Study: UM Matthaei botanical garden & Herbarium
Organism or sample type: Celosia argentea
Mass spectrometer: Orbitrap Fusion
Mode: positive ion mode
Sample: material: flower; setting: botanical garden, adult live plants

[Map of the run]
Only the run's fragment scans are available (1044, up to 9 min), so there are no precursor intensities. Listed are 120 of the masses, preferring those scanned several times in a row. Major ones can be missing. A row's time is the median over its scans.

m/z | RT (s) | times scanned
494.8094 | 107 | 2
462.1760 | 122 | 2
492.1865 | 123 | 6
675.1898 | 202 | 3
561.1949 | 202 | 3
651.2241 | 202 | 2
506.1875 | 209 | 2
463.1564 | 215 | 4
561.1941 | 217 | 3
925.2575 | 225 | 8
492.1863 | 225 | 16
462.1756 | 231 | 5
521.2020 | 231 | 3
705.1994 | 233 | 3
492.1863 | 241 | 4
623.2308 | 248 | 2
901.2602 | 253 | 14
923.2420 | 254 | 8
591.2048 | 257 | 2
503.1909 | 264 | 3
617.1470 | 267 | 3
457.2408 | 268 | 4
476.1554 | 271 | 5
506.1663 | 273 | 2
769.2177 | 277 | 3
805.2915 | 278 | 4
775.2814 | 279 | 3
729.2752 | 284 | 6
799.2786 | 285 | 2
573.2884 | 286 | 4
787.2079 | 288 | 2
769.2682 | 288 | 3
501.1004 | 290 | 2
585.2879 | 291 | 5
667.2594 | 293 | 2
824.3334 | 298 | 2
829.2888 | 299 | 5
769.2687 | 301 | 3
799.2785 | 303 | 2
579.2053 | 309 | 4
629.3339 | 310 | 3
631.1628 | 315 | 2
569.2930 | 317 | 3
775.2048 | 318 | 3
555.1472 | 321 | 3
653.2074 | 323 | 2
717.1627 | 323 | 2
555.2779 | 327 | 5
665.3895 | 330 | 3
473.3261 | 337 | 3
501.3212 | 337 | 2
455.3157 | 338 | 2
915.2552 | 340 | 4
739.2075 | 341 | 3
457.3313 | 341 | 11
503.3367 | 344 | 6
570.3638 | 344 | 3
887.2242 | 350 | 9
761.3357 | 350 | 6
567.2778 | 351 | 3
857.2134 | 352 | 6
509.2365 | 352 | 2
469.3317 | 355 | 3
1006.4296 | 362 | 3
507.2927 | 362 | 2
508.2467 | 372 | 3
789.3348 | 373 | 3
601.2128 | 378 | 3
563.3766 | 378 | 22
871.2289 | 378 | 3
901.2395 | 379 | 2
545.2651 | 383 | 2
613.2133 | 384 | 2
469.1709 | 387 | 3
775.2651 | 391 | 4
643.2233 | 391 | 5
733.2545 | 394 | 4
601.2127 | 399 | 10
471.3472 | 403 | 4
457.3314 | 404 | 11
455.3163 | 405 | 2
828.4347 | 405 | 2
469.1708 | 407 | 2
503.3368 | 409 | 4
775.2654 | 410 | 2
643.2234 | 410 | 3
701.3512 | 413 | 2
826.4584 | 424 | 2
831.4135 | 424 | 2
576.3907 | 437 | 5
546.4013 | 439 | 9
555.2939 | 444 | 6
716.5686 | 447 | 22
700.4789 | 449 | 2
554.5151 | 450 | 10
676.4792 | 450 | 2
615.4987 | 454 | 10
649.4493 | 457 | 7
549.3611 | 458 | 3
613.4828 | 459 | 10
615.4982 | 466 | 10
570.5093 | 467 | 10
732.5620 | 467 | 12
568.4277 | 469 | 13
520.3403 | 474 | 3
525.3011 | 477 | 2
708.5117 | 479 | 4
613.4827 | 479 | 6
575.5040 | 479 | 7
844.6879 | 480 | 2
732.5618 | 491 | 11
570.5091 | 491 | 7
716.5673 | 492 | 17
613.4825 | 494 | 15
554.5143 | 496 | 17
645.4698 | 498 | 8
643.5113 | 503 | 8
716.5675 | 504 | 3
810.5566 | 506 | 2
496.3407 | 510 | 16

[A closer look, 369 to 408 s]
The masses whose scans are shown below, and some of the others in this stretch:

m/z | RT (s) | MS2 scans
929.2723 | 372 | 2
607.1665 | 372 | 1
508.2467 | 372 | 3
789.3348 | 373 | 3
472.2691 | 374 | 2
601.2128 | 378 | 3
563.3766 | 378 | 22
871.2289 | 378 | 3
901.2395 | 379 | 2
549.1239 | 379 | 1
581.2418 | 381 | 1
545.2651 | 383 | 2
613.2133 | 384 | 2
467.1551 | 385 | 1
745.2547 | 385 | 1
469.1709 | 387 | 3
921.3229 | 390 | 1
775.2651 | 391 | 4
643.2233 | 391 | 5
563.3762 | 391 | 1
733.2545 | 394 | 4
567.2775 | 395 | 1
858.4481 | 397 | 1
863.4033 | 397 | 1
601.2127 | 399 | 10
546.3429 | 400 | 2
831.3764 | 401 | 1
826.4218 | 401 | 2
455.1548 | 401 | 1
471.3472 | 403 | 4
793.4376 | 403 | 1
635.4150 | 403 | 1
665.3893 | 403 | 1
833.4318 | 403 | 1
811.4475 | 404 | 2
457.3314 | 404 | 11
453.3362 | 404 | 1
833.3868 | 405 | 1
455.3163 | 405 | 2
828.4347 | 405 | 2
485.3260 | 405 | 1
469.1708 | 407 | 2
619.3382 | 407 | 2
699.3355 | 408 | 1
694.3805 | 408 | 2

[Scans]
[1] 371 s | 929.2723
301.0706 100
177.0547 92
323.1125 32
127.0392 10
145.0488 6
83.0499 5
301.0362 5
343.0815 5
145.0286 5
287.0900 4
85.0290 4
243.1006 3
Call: The ion is C44H49O22+.
Fragment ions: m/z 343.0815 C18H15O7+ | m/z 323.1125 C16H19O7+ | m/z 301.0706 C16H13O6+ | m/z 177.0547 C10H9O3+ | m/z 145.0488 C6H9O4+ | m/z 145.0286 C9H5O2+ | m/z 127.0392 C6H7O3+ | m/z 83.0499 C5H7O+

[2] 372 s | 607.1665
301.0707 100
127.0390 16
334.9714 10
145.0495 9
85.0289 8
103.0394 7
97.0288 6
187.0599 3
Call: Tentatively Oxytroflavoside D, COc1cc(O)c2c(=O)c(OC3OC(COC(=O)CC(C)(O)CC(=O)O)C(O)C(O)C3O)c(-c3ccc(O)cc3)oc2c1 or a related isomer (C28H30O15, [M+H]+).
Fragment ions: m/z 301.0707 C16H13O6+ | m/z 145.0495 C6H9O4+ | m/z 127.0390 C6H7O3+ | m/z 103.0394 C4H7O3+ | m/z 97.0288 C5H5O2+ | m/z 85.0289 C4H5O2+

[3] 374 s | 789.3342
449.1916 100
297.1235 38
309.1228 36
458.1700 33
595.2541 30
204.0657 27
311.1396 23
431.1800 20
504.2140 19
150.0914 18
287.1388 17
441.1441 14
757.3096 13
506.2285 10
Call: Losses from the precursor: CH4O to 757.3096. Fragments with one fitting formula: 150.0914 C9H12NO+.

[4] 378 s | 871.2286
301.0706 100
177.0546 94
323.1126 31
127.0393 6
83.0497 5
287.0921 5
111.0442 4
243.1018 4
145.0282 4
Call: Fragments with one fitting formula: 127.0393 C6H7O3+, 83.0497 C5H7O+.

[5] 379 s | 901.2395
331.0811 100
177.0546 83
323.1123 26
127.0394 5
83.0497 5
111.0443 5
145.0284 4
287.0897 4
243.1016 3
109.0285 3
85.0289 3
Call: Best ion formula, uncertain: C42H45O22+.
Fragment ions: m/z 331.0811 C17H15O7+ | m/z 323.1123 C16H19O7+ | m/z 177.0546 C10H9O3+ | m/z 145.0284 C9H5O2+ | m/z 127.0394 C6H7O3+ | m/z 111.0443 C6H7O2+ | m/z 83.0497 C5H7O+

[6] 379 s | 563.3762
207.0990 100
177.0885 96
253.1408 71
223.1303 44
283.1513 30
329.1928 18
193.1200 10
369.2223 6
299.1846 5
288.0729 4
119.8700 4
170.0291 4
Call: Formula candidates: C27H56NaO10+, score 0.66. Top candidate: [M+Na]+ of C27H56O10. If C27H56NaO10+: peaks explained: 329.1928 C15H30NaO6+, 299.1846 C16H27O5+.

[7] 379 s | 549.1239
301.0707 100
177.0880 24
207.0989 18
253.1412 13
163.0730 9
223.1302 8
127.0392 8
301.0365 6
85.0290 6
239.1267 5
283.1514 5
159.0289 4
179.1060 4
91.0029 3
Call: Likely formula C25H24O14 ([M+H]+, ion C25H25O14+).
Fragment ions: m/z 301.0707 C16H13O6+ | m/z 159.0289 C6H7O5+ | m/z 127.0392 C6H7O3+ | m/z 85.0290 C4H5O2+

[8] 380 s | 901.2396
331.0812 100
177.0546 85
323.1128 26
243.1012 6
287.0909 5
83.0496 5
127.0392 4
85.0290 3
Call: Best ion formula, uncertain: C42H45O22+.
Fragment ions: m/z 331.0812 C17H15O7+ | m/z 323.1128 C16H19O7+ | m/z 287.0909 C16H15O5+ | m/z 243.1012 C15H15O3+ | m/z 177.0546 C10H9O3+ | m/z 83.0496 C5H7O+

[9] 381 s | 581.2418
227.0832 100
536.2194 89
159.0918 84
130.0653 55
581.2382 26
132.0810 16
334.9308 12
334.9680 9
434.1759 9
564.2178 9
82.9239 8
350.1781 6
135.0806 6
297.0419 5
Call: Losses from the precursor: CH3NO to 536.2194. Fragments with one fitting formula: 159.0918 C10H11N2+, 135.0806 C9H11O+, 132.0810 C9H10N+, 130.0653 C9H8N+.

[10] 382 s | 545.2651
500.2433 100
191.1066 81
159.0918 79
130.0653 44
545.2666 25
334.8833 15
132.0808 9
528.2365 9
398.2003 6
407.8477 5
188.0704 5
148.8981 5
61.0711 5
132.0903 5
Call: Best ion formula, uncertain: C32H37N2O6+.
Fragment ions: m/z 545.2666 C32H37N2O6+ (precursor) | m/z 500.2433 C31H34NO5+ (CH3NO lost) | m/z 191.1066 C12H15O2+ | m/z 188.0704 C11H10NO2+ | m/z 159.0918 C10H11N2+ | m/z 132.0808 C9H10N+ | m/z 130.0653 C9H8N+

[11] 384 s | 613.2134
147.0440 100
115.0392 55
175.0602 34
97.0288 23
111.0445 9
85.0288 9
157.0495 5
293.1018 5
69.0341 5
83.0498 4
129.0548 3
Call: The ion is C28H37O15+.
Fragment ions: m/z 293.1018 C15H17O6+ | m/z 175.0602 C7H11O5+ | m/z 157.0495 C7H9O4+ | m/z 147.0440 C9H7O2+ | m/z 115.0392 C5H7O3+ | m/z 111.0445 C6H7O2+ | m/z 97.0288 C5H5O2+ | m/z 85.0288 C4H5O2+ | m/z 83.0498 C5H7O+ | m/z 69.0341 C4H5O+

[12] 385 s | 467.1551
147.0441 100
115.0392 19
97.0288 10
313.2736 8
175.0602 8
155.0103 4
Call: Best ion formula, uncertain: C22H27O11+.
Fragment ions: m/z 175.0602 C7H11O5+ | m/z 147.0441 C9H7O2+ | m/z 115.0392 C5H7O3+ | m/z 97.0288 C5H5O2+

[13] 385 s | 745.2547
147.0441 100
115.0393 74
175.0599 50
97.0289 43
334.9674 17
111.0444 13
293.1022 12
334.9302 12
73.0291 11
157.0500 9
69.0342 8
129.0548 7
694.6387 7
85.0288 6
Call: Best ion formula, uncertain: C33H45O19+.
Fragment ions: m/z 293.1022 C15H17O6+ | m/z 175.0599 C7H11O5+ | m/z 157.0500 C7H9O4+ | m/z 147.0441 C9H7O2+ | m/z 129.0548 C6H9O3+ | m/z 115.0393 C5H7O3+ | m/z 111.0444 C6H7O2+ | m/z 97.0289 C5H5O2+ | m/z 85.0288 C4H5O2+ | m/z 73.0291 C3H5O2+ | m/z 69.0342 C4H5O+

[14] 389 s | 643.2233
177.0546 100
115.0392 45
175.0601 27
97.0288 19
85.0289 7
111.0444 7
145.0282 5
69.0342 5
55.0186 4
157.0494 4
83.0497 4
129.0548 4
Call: The ion is C29H39O16+.
Fragment ions: m/z 177.0546 C10H9O3+ | m/z 175.0601 C7H11O5+ | m/z 157.0494 C7H9O4+ | m/z 145.0282 C9H5O2+ | m/z 115.0392 C5H7O3+ | m/z 111.0444 C6H7O2+ | m/z 97.0288 C5H5O2+ | m/z 85.0289 C4H5O2+ | m/z 83.0497 C5H7O+ | m/z 69.0342 C4H5O+ | m/z 55.0186 C3H3O+

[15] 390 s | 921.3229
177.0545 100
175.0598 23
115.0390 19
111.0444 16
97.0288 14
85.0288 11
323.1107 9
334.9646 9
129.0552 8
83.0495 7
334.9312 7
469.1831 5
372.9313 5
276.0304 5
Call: Best ion formula, uncertain: C40H57O24+.
Fragment ions: m/z 177.0545 C10H9O3+ | m/z 175.0598 C7H11O5+ | m/z 129.0552 C6H9O3+ | m/z 115.0390 C5H7O3+ | m/z 111.0444 C6H7O2+ | m/z 97.0288 C5H5O2+ | m/z 85.0288 C4H5O2+ | m/z 83.0495 C5H7O+

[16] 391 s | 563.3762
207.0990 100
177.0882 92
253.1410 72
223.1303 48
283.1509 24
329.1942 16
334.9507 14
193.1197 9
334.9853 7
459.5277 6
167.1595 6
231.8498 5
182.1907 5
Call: Formula candidates: C27H56NaO10+, score 0.58. Top candidate: [M+Na]+ of C27H56O10.

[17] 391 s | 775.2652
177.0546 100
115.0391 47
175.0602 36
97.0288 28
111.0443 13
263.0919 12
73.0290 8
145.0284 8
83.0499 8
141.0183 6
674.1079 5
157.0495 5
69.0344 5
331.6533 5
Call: Best ion formula, uncertain: C34H47O20+.
Fragment ions: m/z 263.0919 C14H15O5+ | m/z 177.0546 C10H9O3+ | m/z 175.0602 C7H11O5+ | m/z 157.0495 C7H9O4+ | m/z 145.0284 C9H5O2+ | m/z 141.0183 C6H5O4+ | m/z 115.0391 C5H7O3+ | m/z 111.0443 C6H7O2+ | m/z 97.0288 C5H5O2+ | m/z 83.0499 C5H7O+ | m/z 73.0290 C3H5O2+ | m/z 69.0344 C4H5O+

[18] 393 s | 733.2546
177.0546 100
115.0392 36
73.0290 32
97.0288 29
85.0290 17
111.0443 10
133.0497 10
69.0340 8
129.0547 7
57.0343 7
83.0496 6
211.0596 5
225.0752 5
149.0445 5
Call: Best ion formula, uncertain: C32H45O19+.
Fragment ions: m/z 225.0752 C11H13O5+ | m/z 211.0596 C10H11O5+ | m/z 177.0546 C10H9O3+ | m/z 149.0445 C5H9O5+ | m/z 133.0497 C5H9O4+ | m/z 129.0547 C6H9O3+ | m/z 115.0392 C5H7O3+ | m/z 111.0443 C6H7O2+ | m/z 97.0288 C5H5O2+ | m/z 85.0290 C4H5O2+ | m/z 83.0496 C5H7O+ | m/z 73.0290 C3H5O2+ | m/z 69.0340 C4H5O+ | m/z 57.0343 C3H5O+

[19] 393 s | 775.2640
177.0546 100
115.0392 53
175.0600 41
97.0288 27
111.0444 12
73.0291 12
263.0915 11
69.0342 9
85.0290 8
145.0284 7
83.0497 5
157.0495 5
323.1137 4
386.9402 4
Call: Best ion formula, uncertain: C34H47O20+.
Fragment ions: m/z 323.1137 C16H19O7+ | m/z 263.0915 C14H15O5+ | m/z 177.0546 C10H9O3+ | m/z 175.0600 C7H11O5+ | m/z 157.0495 C7H9O4+ | m/z 145.0284 C9H5O2+ | m/z 115.0392 C5H7O3+ | m/z 111.0444 C6H7O2+ | m/z 97.0288 C5H5O2+ | m/z 85.0290 C4H5O2+ | m/z 83.0497 C5H7O+ | m/z 73.0291 C3H5O2+ | m/z 69.0342 C4H5O+

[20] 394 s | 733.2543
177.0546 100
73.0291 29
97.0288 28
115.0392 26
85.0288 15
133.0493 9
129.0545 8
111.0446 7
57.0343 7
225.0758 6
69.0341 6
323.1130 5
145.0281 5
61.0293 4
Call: Best ion formula, uncertain: C32H45O19+.
Fragment ions: m/z 323.1130 C16H19O7+ | m/z 225.0758 C11H13O5+ | m/z 177.0546 C10H9O3+ | m/z 145.0281 C9H5O2+ | m/z 133.0493 C5H9O4+ | m/z 129.0545 C6H9O3+ | m/z 115.0392 C5H7O3+ | m/z 111.0446 C6H7O2+ | m/z 97.0288 C5H5O2+ | m/z 85.0288 C4H5O2+ | m/z 73.0291 C3H5O2+ | m/z 69.0341 C4H5O+ | m/z 61.0293 C2H5O2+ | m/z 57.0343 C3H5O+

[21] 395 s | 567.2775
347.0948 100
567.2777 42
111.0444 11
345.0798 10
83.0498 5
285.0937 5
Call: Likely formula C27H44O11 ([M+Na]+, ion C27H44NaO11+).
Fragment ions: m/z 567.2777 C27H44NaO11+ (precursor) | m/z 347.0948 C12H20NaO10+ | m/z 345.0798 C12H18NaO10+ | m/z 285.0937 C11H18NaO7+ | m/z 111.0444 C6H7O2+ | m/z 83.0498 C5H7O+

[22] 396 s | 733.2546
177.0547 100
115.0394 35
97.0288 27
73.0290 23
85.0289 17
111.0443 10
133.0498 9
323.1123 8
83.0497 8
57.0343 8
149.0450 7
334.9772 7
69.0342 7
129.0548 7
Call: Best ion formula, uncertain: C32H45O19+.
Fragment ions: m/z 323.1123 C16H19O7+ | m/z 177.0547 C10H9O3+ | m/z 149.0450 C5H9O5+ | m/z 133.0498 C5H9O4+ | m/z 129.0548 C6H9O3+ | m/z 115.0394 C5H7O3+ | m/z 111.0443 C6H7O2+ | m/z 97.0288 C5H5O2+ | m/z 85.0289 C4H5O2+ | m/z 83.0497 C5H7O+ | m/z 73.0290 C3H5O2+ | m/z 69.0342 C4H5O+ | m/z 57.0343 C3H5O+

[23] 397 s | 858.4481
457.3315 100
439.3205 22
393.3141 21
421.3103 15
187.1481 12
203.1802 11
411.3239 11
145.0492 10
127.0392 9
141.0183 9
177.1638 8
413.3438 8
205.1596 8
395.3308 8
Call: Tentatively CC1(C)CCC2(C(=O)OC3OC(CO)C(O)C(O)C3O)CCC3(C)C(=CCC4C5(C)CC(O)C(OC6OC(C(=O)O)C(O)C(O)C6O)C(C)(C(=O)O)C5CCC43C)C2C1 or a related isomer (C42H64O17, [M+NH4]+).
Fragment ions: m/z 457.3315 C29H45O4+ | m/z 439.3205 C29H43O3+ | m/z 421.3103 C29H41O2+ | m/z 395.3308 C28H43O+ | m/z 393.3141 C28H41O+ | m/z 205.1596 C14H21O+ | m/z 203.1802 C15H23+ | m/z 187.1481 C14H19+ | m/z 177.1638 C13H21+ | m/z 145.0492 C6H9O4+ | m/z 141.0183 C6H5O4+ | m/z 127.0392 C6H7O3+

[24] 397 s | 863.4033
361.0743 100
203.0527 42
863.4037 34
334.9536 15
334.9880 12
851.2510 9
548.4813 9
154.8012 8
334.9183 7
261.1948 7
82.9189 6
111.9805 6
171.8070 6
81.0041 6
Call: Elutes with scan 23, and together they fit one molecule, C42H64O17, as [M+NH4]+ there and [M+Na]+ here. That would make the ion C42H64NaO17+.
Fragment ions: m/z 863.4037 C42H64NaO17+ (precursor) | m/z 361.0743 C12H18NaO11+ | m/z 334.9880 C10H7O13+ | m/z 203.0527 C6H12NaO6+

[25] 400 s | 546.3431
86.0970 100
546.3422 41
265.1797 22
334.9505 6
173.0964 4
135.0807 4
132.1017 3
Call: Best ion formula, uncertain: C31H48NO7+.
Fragment ions: m/z 546.3422 C31H48NO7+ (precursor) | m/z 265.1797 C16H25O3+ | m/z 173.0964 C12H13O+ | m/z 135.0807 C9H11O+ | m/z 86.0970 C5H12N+

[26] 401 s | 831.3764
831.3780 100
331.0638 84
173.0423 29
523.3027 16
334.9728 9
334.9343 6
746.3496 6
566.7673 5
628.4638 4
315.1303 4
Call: Best ion formula, uncertain: C41H60NaO16+.
Fragment ions: m/z 831.3780 C41H60NaO16+ (precursor) | m/z 523.3027 C30H44NaO6+ | m/z 331.0638 C11H16NaO10+ | m/z 173.0423 C5H10NaO5+

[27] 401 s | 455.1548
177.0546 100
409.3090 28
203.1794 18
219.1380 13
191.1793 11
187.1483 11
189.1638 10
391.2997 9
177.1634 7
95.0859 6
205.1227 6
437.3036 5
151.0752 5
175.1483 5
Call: Best ion formula, uncertain: C21H27O11+.
Fragment ions: m/z 219.1380 C14H19O2+ | m/z 205.1227 C13H17O2+ | m/z 203.1794 C15H23+ | m/z 191.1793 C14H23+ | m/z 189.1638 C14H21+ | m/z 187.1483 C14H19+ | m/z 177.1634 C13H21+ | m/z 177.0546 C10H9O3+ | m/z 175.1483 C13H19+ | m/z 151.0752 C9H11O2+ | m/z 95.0859 C7H11+

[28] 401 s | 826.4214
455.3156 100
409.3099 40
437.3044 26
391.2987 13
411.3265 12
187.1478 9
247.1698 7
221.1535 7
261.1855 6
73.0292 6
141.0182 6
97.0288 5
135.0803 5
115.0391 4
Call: Likely formula C41H60O16 ([M+NH4]+, ion C41H64NO16+).
Fragment ions: m/z 455.3156 C29H43O4+ | m/z 437.3044 C29H41O3+ | m/z 411.3265 C28H43O2+ | m/z 409.3099 C28H41O2+ | m/z 391.2987 C28H39O+ | m/z 261.1855 C17H25O2+ | m/z 247.1698 C16H23O2+ | m/z 221.1535 C14H21O2+ | m/z 187.1478 C14H19+ | m/z 141.0182 C6H5O4+ | m/z 135.0803 C9H11O+ | m/z 115.0391 C5H7O3+ | m/z 97.0288 C5H5O2+ | m/z 73.0292 C3H5O2+

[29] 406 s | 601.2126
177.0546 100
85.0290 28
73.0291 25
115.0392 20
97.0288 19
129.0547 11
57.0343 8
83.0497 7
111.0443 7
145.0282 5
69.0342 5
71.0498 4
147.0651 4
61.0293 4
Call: The ion is C27H37O15+.
Fragment ions: m/z 177.0546 C10H9O3+ | m/z 145.0282 C9H5O2+ | m/z 129.0547 C6H9O3+ | m/z 115.0392 C5H7O3+ | m/z 111.0443 C6H7O2+ | m/z 97.0288 C5H5O2+ | m/z 85.0290 C4H5O2+ | m/z 83.0497 C5H7O+ | m/z 73.0291 C3H5O2+ | m/z 69.0342 C4H5O+ | m/z 57.0343 C3H5O+

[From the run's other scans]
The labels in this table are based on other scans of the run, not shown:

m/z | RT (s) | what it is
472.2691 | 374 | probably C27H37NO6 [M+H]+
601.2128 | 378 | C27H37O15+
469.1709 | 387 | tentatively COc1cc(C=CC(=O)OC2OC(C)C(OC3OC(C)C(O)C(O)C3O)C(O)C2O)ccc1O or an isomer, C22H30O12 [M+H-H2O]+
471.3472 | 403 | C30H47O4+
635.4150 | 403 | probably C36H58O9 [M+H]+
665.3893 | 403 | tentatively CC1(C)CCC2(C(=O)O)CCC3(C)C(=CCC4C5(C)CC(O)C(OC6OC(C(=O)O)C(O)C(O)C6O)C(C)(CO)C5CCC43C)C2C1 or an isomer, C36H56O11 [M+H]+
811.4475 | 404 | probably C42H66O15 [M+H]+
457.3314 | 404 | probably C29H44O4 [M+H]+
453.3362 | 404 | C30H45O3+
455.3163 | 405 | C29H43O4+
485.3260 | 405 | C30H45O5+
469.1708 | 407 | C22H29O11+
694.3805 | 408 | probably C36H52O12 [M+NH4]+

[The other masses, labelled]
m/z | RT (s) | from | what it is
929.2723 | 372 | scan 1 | C44H49O22+
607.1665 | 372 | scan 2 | tentatively Oxytroflavoside D or an isomer, C28H30O15 [M+H]+
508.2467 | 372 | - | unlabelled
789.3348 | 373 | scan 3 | unlabelled
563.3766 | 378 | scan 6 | unlabelled
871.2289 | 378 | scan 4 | unlabelled
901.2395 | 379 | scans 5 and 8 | tentatively C42H45O22+
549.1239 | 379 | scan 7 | probably C25H24O14 [M+H]+
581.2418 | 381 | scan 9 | unlabelled
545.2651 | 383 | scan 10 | tentatively C32H37N2O6+
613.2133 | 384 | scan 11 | C28H37O15+
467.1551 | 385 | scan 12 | tentatively C22H27O11+
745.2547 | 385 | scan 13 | tentatively C33H45O19+
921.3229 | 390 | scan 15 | tentatively C40H57O24+
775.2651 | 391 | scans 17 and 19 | tentatively C34H47O20+
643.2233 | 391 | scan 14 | C29H39O16+
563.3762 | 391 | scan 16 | unlabelled
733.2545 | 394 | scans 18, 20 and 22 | tentatively C32H45O19+
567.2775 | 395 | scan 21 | probably C27H44O11 [M+Na]+
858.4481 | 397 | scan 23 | tentatively CC1(C)CCC2(C(=O)OC3OC(CO)C(O)C(O)C3O)CCC3(C)C(=CCC4C5(C)CC(O)C(OC6OC(C(=O)O)C(O)C(O)C6O)C(C)(C(=O)O)C5CCC43C)C2C1 or an isomer, C42H64O17 [M+NH4]+
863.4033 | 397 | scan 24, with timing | probably [M+Na]+ of the molecule that gives 858.4481 (C42H64O17)
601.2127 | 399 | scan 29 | C27H37O15+
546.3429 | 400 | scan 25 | tentatively C31H48NO7+
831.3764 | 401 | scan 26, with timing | probably [M+Na]+ of the molecule that gives 826.4218 (C41H60O16)
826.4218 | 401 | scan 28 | probably C41H60O16 [M+NH4]+
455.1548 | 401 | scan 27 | tentatively C21H27O11+
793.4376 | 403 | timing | probably [M+H-H2O]+ of the molecule that gives 811.4475 (C42H66O15)
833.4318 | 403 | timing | probably [M+Na]+ of the molecule that gives 811.4475 (C42H66O15)
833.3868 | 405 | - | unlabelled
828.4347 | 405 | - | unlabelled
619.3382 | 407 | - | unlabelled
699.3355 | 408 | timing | probably [M+Na]+ of the molecule that gives 694.3805 (C36H52O12)

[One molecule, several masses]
- At 397 s, 2 masses probably come from one molecule, tentatively CC1(C)CCC2(C(=O)OC3OC(CO)C(O)C(O)C3O)CCC3(C)C(=CCC4C5(C)CC(O)C(OC6OC(C(=O)O)C(O)C(O)C6O)C(C)(C(=O)O)C5CCC43C)C2C1 or an isomer (C42H64O17): 858.4481 [M+NH4]+ and 863.4033 [M+Na]+.
- At 401 s, 2 masses probably come from one molecule, C41H60O16: 826.4218 [M+NH4]+ and 831.3764 [M+Na]+.
- At 404 s, 3 masses probably come from one molecule, C42H66O15: 811.4475 [M+H]+, 833.4318 [M+Na]+ and 793.4376 [M+H-H2O]+.
- At 408 s, 2 masses probably come from one molecule, C36H52O12: 694.3805 [M+NH4]+ and 699.3355 [M+Na]+.